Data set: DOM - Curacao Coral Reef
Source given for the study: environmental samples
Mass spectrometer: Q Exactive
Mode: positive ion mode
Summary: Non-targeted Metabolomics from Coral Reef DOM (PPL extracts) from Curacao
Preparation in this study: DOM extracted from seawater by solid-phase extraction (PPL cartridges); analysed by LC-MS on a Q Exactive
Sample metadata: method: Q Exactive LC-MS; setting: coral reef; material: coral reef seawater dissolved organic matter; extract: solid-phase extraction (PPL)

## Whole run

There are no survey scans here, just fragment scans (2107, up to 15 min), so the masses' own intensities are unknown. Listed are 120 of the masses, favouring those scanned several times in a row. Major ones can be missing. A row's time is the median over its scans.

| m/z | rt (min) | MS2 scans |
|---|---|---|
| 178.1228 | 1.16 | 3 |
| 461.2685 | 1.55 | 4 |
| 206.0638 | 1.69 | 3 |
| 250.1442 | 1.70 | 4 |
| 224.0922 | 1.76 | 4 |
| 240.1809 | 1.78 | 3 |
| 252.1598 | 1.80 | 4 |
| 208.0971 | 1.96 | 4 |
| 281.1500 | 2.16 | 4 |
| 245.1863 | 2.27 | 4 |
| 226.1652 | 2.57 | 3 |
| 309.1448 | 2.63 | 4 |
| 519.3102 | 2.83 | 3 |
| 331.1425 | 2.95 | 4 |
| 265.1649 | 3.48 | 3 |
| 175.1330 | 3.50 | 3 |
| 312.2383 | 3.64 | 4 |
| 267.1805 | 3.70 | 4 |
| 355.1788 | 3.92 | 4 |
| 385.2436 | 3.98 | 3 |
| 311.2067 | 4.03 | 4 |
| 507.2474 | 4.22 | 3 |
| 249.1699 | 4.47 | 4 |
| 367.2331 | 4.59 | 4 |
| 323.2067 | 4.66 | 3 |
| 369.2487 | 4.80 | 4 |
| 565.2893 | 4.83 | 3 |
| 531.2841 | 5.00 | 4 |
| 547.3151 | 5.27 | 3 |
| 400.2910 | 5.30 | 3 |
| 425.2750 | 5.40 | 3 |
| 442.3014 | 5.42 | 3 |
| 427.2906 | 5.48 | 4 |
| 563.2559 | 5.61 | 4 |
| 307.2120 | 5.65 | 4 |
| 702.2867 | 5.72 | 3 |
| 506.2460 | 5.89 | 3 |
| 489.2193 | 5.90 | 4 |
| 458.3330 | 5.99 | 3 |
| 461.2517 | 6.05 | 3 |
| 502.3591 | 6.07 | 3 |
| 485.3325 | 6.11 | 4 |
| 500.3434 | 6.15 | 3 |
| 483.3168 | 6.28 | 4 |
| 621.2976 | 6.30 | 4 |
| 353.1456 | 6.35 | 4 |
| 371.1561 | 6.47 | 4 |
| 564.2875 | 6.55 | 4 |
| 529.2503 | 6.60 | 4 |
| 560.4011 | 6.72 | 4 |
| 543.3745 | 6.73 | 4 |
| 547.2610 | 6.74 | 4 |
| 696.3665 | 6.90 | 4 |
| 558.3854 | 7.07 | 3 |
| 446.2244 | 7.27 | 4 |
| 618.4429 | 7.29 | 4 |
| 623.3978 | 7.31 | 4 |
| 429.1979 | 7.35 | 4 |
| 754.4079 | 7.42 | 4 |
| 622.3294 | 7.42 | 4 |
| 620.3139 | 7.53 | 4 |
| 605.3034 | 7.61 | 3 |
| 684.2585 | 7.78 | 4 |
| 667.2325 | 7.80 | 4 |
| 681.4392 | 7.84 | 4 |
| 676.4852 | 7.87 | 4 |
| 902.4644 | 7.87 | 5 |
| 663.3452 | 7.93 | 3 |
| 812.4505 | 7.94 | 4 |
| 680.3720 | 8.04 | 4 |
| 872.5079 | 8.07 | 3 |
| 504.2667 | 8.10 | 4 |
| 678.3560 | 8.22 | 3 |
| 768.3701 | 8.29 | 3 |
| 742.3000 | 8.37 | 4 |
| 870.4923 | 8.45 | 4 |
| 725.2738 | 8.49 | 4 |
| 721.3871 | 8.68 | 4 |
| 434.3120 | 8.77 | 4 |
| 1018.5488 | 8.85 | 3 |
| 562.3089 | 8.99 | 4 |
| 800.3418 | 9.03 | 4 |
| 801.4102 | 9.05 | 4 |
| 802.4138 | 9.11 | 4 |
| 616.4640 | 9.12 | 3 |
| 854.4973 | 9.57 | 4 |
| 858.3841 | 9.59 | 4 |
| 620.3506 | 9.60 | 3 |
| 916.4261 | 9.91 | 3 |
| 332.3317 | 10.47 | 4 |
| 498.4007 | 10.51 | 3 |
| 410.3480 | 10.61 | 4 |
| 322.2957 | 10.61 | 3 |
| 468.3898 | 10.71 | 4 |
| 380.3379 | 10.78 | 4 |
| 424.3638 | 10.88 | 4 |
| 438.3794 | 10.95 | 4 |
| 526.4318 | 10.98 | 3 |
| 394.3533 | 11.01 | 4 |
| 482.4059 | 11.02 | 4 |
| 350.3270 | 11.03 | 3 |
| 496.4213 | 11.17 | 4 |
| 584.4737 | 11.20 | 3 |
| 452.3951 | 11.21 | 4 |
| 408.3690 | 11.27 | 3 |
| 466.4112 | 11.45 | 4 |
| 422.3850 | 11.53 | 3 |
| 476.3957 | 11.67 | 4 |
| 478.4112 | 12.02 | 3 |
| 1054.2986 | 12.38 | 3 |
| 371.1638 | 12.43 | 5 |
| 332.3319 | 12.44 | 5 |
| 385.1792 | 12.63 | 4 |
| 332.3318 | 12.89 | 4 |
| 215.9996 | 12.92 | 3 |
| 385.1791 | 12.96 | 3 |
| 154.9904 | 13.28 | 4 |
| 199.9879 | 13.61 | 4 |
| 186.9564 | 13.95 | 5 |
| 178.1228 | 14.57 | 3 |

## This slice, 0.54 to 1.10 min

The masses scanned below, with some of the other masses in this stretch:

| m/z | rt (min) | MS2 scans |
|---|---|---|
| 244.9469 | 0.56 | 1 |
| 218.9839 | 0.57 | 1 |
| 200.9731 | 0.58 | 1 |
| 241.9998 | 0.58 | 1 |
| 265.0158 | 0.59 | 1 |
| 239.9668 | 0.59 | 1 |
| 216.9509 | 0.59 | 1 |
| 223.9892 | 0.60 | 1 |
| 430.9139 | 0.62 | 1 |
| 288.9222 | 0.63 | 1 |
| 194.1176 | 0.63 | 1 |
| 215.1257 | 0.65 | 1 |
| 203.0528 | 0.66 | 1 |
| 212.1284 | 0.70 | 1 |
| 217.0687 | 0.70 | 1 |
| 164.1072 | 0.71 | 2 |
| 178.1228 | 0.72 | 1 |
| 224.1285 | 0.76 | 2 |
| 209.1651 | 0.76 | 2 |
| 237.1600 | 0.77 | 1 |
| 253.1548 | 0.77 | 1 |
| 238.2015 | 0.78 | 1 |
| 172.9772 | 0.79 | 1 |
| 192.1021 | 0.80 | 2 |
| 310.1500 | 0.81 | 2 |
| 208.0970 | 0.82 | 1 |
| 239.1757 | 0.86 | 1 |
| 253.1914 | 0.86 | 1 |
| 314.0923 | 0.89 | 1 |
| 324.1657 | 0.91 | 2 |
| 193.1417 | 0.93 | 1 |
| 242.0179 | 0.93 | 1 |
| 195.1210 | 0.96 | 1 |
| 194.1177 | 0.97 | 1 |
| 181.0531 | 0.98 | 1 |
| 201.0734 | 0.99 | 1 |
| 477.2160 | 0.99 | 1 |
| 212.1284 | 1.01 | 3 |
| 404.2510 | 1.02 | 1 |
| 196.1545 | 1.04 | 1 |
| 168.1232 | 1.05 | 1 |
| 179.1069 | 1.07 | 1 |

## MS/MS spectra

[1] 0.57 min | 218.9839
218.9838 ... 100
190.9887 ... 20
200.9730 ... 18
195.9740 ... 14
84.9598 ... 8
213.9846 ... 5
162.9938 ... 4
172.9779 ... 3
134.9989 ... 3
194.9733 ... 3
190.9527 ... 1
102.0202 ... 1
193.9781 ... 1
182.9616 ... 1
Reads as inorganic or metal-containing ion.

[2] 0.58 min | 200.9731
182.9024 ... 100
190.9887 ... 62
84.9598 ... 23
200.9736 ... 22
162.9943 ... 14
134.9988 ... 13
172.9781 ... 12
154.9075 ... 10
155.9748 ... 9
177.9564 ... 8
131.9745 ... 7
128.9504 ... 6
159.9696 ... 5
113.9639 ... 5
Probably not a sample metabolite as such: calcium adduct ion, CaC8H3NO3+. This scan alone may not settle the call.

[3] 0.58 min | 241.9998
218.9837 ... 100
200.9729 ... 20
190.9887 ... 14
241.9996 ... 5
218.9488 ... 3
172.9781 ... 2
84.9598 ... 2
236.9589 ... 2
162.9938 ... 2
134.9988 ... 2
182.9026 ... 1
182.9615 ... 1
Reads as inorganic or metal-containing ion.

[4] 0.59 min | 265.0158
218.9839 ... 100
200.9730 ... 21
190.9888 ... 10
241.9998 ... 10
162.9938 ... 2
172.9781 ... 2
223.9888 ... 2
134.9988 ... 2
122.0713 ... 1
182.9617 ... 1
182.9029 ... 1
Reads as metal adduct ion.

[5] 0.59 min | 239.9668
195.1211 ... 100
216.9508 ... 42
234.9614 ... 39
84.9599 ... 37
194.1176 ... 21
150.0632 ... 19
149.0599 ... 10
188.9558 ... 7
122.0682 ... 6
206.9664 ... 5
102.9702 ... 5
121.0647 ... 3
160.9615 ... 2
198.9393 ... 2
Reads as inorganic or metal-containing ion. This scan alone may not settle the call.

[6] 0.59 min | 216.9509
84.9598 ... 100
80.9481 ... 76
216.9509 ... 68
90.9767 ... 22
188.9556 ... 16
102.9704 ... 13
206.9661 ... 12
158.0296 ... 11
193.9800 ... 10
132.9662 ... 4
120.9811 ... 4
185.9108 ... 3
Reads as inorganic or metal-containing ion.

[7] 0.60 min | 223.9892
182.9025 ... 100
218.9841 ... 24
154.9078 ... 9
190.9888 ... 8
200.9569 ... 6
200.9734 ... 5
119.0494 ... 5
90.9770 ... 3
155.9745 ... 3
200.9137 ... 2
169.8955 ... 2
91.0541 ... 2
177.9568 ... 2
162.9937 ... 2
Reads as inorganic or metal-containing ion.

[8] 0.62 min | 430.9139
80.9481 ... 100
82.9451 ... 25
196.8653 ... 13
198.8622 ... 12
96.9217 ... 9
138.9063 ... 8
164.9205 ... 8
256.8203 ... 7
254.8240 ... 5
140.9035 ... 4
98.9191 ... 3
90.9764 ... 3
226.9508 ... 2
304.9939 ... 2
Reads as salt cluster ion.

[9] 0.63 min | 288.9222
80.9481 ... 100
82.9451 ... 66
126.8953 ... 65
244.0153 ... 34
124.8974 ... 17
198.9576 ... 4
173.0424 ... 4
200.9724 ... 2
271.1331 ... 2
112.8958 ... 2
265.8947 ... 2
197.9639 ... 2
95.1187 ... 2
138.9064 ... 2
Reads as inorganic or metal-containing ion.

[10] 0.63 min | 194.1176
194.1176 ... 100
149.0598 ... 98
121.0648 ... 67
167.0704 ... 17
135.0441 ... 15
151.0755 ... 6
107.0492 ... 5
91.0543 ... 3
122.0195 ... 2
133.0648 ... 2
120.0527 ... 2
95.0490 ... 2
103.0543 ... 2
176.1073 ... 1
Ion formula C11H16NO2+; adduct and structure open.
Annotated peaks:
  107.0492 = C7H7O+ (C4H9NO lost)
  121.0648 = C8H9O+ (C3H7NO lost)
  135.0441 = C8H7O2+ (C3H9N lost)
  149.0598 = C9H9O2+ (C2H7N lost)
  151.0755 = C9H11O2+ (C2H5N lost)
  194.1176 = precursor

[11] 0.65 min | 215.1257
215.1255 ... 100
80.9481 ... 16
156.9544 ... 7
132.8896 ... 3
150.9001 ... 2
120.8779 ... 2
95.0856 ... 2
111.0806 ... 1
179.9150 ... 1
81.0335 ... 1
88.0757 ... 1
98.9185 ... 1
Unassigned.

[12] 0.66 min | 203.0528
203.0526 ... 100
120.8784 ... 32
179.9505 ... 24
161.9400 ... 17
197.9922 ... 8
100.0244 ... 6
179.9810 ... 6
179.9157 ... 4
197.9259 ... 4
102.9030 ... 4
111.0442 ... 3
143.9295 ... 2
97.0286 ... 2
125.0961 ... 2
Best ion formula, uncertain: C6H12NaO6+. This spectrum alone may not be enough to confirm it.

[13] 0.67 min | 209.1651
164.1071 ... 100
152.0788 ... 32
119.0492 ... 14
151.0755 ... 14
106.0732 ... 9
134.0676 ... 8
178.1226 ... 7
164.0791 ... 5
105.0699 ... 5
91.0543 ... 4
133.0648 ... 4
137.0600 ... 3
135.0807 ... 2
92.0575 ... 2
Ion C12H21N2O+, likely [M+H]+ of C12H20N2O; structure open.
Annotated peaks:
  91.0543 = C7H7+
  105.0699 = C8H9+
  164.1071 = C10H14NO+ (C2H7N lost)
  178.1226 = C11H16NO+ (CH5N lost)
Candidates for C12H20N2O [M+H]+, with the chance of each:
  11% 2,6-bis[(dimethylamino)methyl]phenol, CN(C)Cc1cccc(CN(C)C)c1O
  5% 2,4-bis[(dimethylamino)methyl]phenol, CN(C)Cc1ccc(O)c(CN(C)C)c1
  84% other

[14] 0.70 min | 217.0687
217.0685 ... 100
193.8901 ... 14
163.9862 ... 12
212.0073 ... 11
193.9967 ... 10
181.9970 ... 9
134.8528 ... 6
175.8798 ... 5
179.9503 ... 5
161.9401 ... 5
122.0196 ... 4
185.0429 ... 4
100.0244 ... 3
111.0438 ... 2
Best ion formula, uncertain: C7H14NaO6+. This scan alone may not settle the call.

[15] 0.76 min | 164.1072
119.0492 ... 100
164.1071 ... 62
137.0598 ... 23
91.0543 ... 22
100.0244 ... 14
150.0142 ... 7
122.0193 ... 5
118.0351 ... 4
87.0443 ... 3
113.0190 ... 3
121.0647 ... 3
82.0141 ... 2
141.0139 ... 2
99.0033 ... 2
Best ion formula, uncertain: C10H14NO+. This spectrum alone may not be enough to confirm it.
Annotated peaks:
  91.0543 = C7H7+ (C3H7NO lost)
  119.0492 = C8H7O+ (C2H7N lost)
  164.1071 = precursor
Candidates for C10H15NO2 [M+H-H2O]+, with the chance of each:
  15% N,N-Dimethyldopamine, CN(C)CCc1ccc(O)c(O)c1
  85% other

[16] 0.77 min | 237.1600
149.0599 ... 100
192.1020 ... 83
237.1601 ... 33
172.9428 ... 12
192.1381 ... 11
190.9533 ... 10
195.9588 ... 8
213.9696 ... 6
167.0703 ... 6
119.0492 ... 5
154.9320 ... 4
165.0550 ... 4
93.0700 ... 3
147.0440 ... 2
Ion C13H21N2O2+, likely [M+H]+ of C13H20N2O2; structure open. Class: Benzene and substituted derivatives.
Annotated peaks:
  119.0492 = C8H7O+
  149.0599 = C9H9O2+ (C4H12N2 lost)
  192.1020 = C11H14NO2+ (C2H7N lost)
  192.1381 = C12H18NO+ (CH3NO lost)
  237.1601 = precursor
Candidates for C13H20N2O2 [M+H]+, with the chance of each:
  24% 3,5-bis[(dimethylamino)methyl]-4-hydroxybenzaldehyde, CN(C)Cc1cc(C=O)cc(CN(C)C)c1O
  6% 3,5-bis[(dimethylamino)methyl]benzoic acid, CN(C)Cc1cc(CN(C)C)cc(C(=O)O)c1
  70% other

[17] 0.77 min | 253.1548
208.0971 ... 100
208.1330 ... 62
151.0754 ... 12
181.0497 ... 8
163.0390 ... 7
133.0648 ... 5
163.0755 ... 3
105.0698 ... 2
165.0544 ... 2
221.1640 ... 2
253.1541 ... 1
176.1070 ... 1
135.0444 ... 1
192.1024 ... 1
Best ion formula, uncertain: C13H21N2O3+.
Annotated peaks:
  133.0648 = C9H9O+
  151.0754 = C9H11O2+
  208.0971 = C11H14NO3+ (C2H7N lost)
  208.1330 = C12H18NO2+ (CH3NO lost)
  253.1541 = precursor

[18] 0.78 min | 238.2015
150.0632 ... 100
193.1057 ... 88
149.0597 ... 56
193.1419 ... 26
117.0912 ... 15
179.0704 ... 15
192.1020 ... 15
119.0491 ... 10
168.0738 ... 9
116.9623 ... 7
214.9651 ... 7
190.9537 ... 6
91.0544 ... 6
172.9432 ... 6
Best ion formula, uncertain: C11H28NO4+. This spectrum alone may not be enough to confirm it. Much of the strong signal is not assigned to this ion.

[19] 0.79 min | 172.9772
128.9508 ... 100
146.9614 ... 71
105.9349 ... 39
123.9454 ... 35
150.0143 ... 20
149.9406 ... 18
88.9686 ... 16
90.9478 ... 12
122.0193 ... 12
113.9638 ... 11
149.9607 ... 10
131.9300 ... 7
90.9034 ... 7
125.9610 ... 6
Reads as inorganic or metal-containing ion.

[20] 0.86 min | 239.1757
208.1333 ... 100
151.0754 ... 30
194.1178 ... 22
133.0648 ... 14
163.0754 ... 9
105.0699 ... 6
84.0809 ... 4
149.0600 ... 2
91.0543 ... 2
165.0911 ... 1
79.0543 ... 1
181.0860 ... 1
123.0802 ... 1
Ion C13H23N2O2+, likely [M+H]+ of C13H22N2O2; structure open.
Annotated peaks:
  105.0699 = C8H9+
  151.0754 = C9H11O2+ (C4H12N2 lost)
  194.1178 = C11H16NO2+ (C2H7N lost)
  208.1333 = C12H18NO2+ (CH5N lost)
Candidates for C13H22N2O2 [M+H]+, with the chance of each:
  5% 2,6-bis[(dimethylamino)methyl]-4-methoxyphenol, COc1cc(CN(C)C)c(O)c(CN(C)C)c1
  5% CN(C)Cc1cc(CO)cc(CN(C)C)c1O (in silico)
  90% other

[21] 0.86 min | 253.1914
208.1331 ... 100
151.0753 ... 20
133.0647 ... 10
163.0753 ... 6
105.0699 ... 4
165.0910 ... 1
Ion formula C14H25N2O2+; adduct and structure open. Class: Benzene and substituted derivatives.
Annotated peaks:
  105.0699 = C8H9+
  133.0647 = C9H9O+
  151.0753 = C9H11O2+
  208.1331 = C12H18NO2+ (C2H7N lost)

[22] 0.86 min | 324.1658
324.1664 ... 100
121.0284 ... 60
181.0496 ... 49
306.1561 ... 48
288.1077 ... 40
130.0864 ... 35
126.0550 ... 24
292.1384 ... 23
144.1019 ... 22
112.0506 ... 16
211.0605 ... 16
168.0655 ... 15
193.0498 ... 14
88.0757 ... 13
Ion C13H26NO8+, likely [M+H]+ of C13H25NO8; structure open. This scan alone may not settle the call.
Annotated peaks:
  88.0757 = C4H10NO+
  121.0284 = C7H5O2+
  126.0550 = C6H8NO2+
  130.0864 = C6H12NO2+
  144.1019 = C7H14NO2+
  168.0655 = C8H10NO3+
  193.0498 = C10H9O4+
  211.0605 = C10H11O5+
  292.1384 = C12H22NO7+ (CH4O lost)
  306.1561 = C13H24NO7+ (H2O lost)
  324.1664 = precursor

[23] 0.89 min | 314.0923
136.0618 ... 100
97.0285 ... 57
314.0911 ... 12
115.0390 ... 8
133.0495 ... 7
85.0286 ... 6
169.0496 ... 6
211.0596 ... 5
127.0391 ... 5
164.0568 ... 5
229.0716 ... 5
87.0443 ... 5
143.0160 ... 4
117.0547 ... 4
[M+H]+ of C11H15N5O4S; a weak lead is 5'-Deoxy-5'-(methylsulfinyl)adenosine, C[S+]([O-])CC1OC(n2cnc3c(N)ncnc32)C(O)C1O or something close to it.
Annotated peaks:
  85.0286 = C4H5O2+
  87.0443 = C4H7O2+
  97.0285 = C5H5O2+
  115.0390 = C5H7O3+
  117.0547 = C5H9O3+
  127.0391 = C6H7O3+
  133.0495 = C5H9O4+
  136.0618 = C5H6N5+
  143.0160 = C6H7O2S+
  164.0568 = C6H6N5O+
  169.0496 = C8H9O4+
  229.0716 = C11H9N4O2+
  314.0911 = precursor
Candidates for C11H15N5O4S [M+H]+, with the chance of each:
  10% 5'-Deoxy-5'-(methylsulfinyl)adenosine, C[S+]([O-])CC1OC(n2cnc3c(N)ncnc32)C(O)C1O
  90% other

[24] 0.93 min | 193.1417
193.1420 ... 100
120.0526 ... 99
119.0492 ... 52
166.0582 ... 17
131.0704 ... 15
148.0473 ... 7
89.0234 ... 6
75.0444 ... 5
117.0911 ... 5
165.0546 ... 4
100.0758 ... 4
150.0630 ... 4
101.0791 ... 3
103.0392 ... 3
Ion formula C12H18NO+; adduct and structure open. What was isolated is the M+1 isotope of that ion.

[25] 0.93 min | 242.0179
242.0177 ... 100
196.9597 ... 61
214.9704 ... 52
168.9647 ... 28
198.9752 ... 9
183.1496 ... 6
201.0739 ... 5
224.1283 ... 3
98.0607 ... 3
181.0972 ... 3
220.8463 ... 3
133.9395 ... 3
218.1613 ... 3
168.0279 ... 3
Best ion formula, uncertain: C10H13BrNO+.
Annotated peaks:
  98.0607 = C5H8NO+
  168.9647 = C7H6Br+ (C3H7NO lost)
  196.9597 = C8H6BrO+ (C2H7N lost)
  198.9752 = C8H8BrO+ (C2H5N lost)
  242.0177 = precursor
Candidates for C10H14BrNO2 [M+H-H2O]+, with the chance of each:
  12% CN(C)Cc1cc(Br)cc(CO)c1O (in silico)
  88% other

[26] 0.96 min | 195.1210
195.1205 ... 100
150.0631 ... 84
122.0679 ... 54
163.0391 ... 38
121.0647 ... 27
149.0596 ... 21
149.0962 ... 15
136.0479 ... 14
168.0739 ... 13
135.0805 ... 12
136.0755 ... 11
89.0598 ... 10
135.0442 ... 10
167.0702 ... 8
Ion formula C11H16NO2+; adduct and structure open. What was isolated is the M+1 isotope of that ion.

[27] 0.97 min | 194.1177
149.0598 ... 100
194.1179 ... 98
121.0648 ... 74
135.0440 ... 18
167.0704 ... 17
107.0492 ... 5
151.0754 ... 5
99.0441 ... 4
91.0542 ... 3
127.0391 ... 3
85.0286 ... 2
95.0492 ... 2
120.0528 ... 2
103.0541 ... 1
Ion formula C11H16NO2+; adduct and structure open.
Annotated peaks:
  107.0492 = C7H7O+ (C4H9NO lost)
  121.0648 = C8H9O+ (C3H7NO lost)
  135.0440 = C8H7O2+ (C3H9N lost)
  149.0598 = C9H9O2+ (C2H7N lost)
  151.0754 = C9H11O2+ (C2H5N lost)
  194.1179 = precursor

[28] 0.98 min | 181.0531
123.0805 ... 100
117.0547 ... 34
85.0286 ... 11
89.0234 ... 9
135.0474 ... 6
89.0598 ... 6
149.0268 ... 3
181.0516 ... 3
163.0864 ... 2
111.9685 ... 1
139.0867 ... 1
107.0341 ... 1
Ion formula C6H13O4S+; adduct and structure open. This scan alone may not settle the call. Much of the strong signal is not assigned to this ion.

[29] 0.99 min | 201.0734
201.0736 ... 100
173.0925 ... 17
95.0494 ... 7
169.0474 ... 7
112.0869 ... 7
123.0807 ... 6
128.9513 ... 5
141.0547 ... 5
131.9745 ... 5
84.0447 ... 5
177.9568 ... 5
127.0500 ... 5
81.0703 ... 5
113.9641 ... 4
Mass differences fit CH4O to 169.0474. Small ions: 127.0500 C5H7N2O2+, 84.0447 C4H6NO+. Often a marker: 84.0447 (glutamate or glutamine fragment); isomers are possible.

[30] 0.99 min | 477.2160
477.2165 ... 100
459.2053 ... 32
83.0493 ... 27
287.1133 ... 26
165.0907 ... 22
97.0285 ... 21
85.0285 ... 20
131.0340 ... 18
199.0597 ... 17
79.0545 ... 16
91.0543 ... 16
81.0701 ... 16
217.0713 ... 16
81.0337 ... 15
Formula candidates: C22H37O9S+ 0.41. Mass differences fit H2O to 459.2053. Small ions: 131.0340 C5H7O4+, 97.0285 C5H5O2+, 91.0543 C7H7+, 85.0285 C4H5O2+, 83.0493 C5H7O+, 81.0701 C6H9+, 81.0337 C5H5O+, 79.0545 C6H7+. Often a marker: 91.0543 (benzyl or tropylium); isomers are possible.

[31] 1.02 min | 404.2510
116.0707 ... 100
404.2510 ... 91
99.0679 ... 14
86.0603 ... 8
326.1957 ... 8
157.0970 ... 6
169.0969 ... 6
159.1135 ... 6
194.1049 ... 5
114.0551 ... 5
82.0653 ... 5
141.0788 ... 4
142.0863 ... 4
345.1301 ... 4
Formula candidates: C17H34N5O6+ 0.75. If right, neutral C17H33N5O6, [M+H]+. If C17H34N5O6+: fragments: 169.0969 C8H13N2O2+, 159.1135 C7H15N2O2+, 157.0970 C7H13N2O2+, 116.0707 C5H10NO2+, 114.0551 C5H8NO2+, 86.0603 C4H8NO+, 82.0653 C5H8N+.

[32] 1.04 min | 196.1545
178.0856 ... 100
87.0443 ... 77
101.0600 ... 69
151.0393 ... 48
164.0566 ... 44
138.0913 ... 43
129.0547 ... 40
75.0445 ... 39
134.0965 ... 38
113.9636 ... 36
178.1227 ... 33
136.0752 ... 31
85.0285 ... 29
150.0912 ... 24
Best ion formula, uncertain: C8H22NO4+. This scan alone may not settle the call.

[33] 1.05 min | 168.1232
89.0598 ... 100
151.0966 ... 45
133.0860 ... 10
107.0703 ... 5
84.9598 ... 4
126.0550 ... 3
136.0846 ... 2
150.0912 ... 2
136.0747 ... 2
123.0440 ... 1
Likely Triethylene glycol, OCCOCCOCCO (C6H14O4, [M+NH4]+). Class: Organooxygen compounds.
Annotated peaks:
  89.0598 = C4H9O2+ from *CCOCCO
  107.0703 = C4H11O3+ from *OCCOCCO
  133.0860 = C6H13O3+ (H2O + NH3 lost)
  151.0966 = C6H15O4+ (NH3 lost)
Candidates for C6H14O4 [M+NH4]+, with the chance of each:
  80% Triethylene glycol, OCCOCCOCCO
  20% other

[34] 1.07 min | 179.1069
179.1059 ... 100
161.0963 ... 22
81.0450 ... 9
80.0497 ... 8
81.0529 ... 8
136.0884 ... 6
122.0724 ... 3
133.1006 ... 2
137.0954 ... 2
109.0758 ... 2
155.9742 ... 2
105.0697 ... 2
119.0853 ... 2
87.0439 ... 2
Ion C11H15O2+, likely [M+H]+ of C11H14O2; structure open.
Annotated peaks:
  87.0439 = C4H7O2+ (C7H8 lost)
  105.0697 = C8H9+ (C3H6O2 lost)
  119.0853 = C9H11+ (C2H4O2 lost)
  122.0724 = C8H10O+•
  133.1006 = C10H13+ (CH2O2 lost)
  136.0884 = C9H12O+•
  137.0954 = C9H13O+ (C2H2O lost)
  161.0963 = C11H13O+ (H2O lost)
  179.1059 = precursor

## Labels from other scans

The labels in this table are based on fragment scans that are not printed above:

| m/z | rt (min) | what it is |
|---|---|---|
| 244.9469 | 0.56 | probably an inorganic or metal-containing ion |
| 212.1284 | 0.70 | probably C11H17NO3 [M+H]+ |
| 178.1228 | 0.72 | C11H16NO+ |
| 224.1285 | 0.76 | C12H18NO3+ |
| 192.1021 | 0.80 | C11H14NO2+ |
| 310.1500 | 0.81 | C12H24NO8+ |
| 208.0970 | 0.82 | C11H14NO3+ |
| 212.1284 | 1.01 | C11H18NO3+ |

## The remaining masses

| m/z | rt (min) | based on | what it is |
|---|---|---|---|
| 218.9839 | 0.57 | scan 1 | probably an inorganic or metal-containing ion |
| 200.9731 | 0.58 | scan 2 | probably a calcium adduct ion |
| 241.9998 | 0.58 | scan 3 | probably an inorganic or metal-containing ion |
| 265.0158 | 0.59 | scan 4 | probably a metal adduct ion |
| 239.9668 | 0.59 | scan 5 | probably an inorganic or metal-containing ion |
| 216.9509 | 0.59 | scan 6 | probably an inorganic or metal-containing ion |
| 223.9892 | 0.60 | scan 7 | probably an inorganic or metal-containing ion |
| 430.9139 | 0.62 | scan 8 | probably a salt cluster ion |
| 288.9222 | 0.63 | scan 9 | probably an inorganic or metal-containing ion |
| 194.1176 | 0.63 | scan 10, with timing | probably [M+H-H2O]+ of the molecule that gives 212.1284 (C11H17NO3) |
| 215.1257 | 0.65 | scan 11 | no label |
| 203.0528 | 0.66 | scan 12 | tentatively C6H12NaO6+ |
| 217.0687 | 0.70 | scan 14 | tentatively C7H14NaO6+ |
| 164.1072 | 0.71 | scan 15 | tentatively C10H14NO+ |
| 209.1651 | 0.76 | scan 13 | probably C12H20N2O [M+H]+ |
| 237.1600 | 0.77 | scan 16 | probably C13H20N2O2 [M+H]+ |
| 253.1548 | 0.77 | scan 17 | tentatively C13H21N2O3+ |
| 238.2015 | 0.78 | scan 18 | tentatively C11H28NO4+ (the spectrum may be mixed) |
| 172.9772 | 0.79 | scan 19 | probably an inorganic or metal-containing ion |
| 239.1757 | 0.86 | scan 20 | probably C13H22N2O2 [M+H]+ |
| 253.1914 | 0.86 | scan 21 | C14H25N2O2+ |
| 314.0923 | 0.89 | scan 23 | tentatively 5'-Deoxy-5'-(methylsulfinyl)adenosine or an isomer, C11H15N5O4S [M+H]+ |
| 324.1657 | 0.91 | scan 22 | probably C13H25NO8 [M+H]+ |
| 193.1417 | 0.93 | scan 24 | perhaps an isotope peak of C12H18NO+ |
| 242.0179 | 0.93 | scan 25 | tentatively C10H13BrNO+ |
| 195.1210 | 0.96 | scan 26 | perhaps an isotope peak of C11H16NO2+ |
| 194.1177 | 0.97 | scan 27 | C11H16NO2+ |
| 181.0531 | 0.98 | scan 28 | probably C6H13O4S+ (the spectrum may be mixed) |
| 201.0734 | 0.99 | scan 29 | no label |
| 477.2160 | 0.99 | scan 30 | no label |
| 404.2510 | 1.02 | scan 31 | no label |
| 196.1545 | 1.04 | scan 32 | tentatively C8H22NO4+ |
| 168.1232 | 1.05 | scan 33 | likely Triethylene glycol, C6H14O4 [M+NH4]+, usually a lab contaminant |
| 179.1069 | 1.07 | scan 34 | probably C11H14O2 [M+H]+ |

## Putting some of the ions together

- At 0.70 min, 2 masses probably come from one molecule, C11H17NO3: 212.1284 [M+H]+ and 194.1176 [M+H-H2O]+.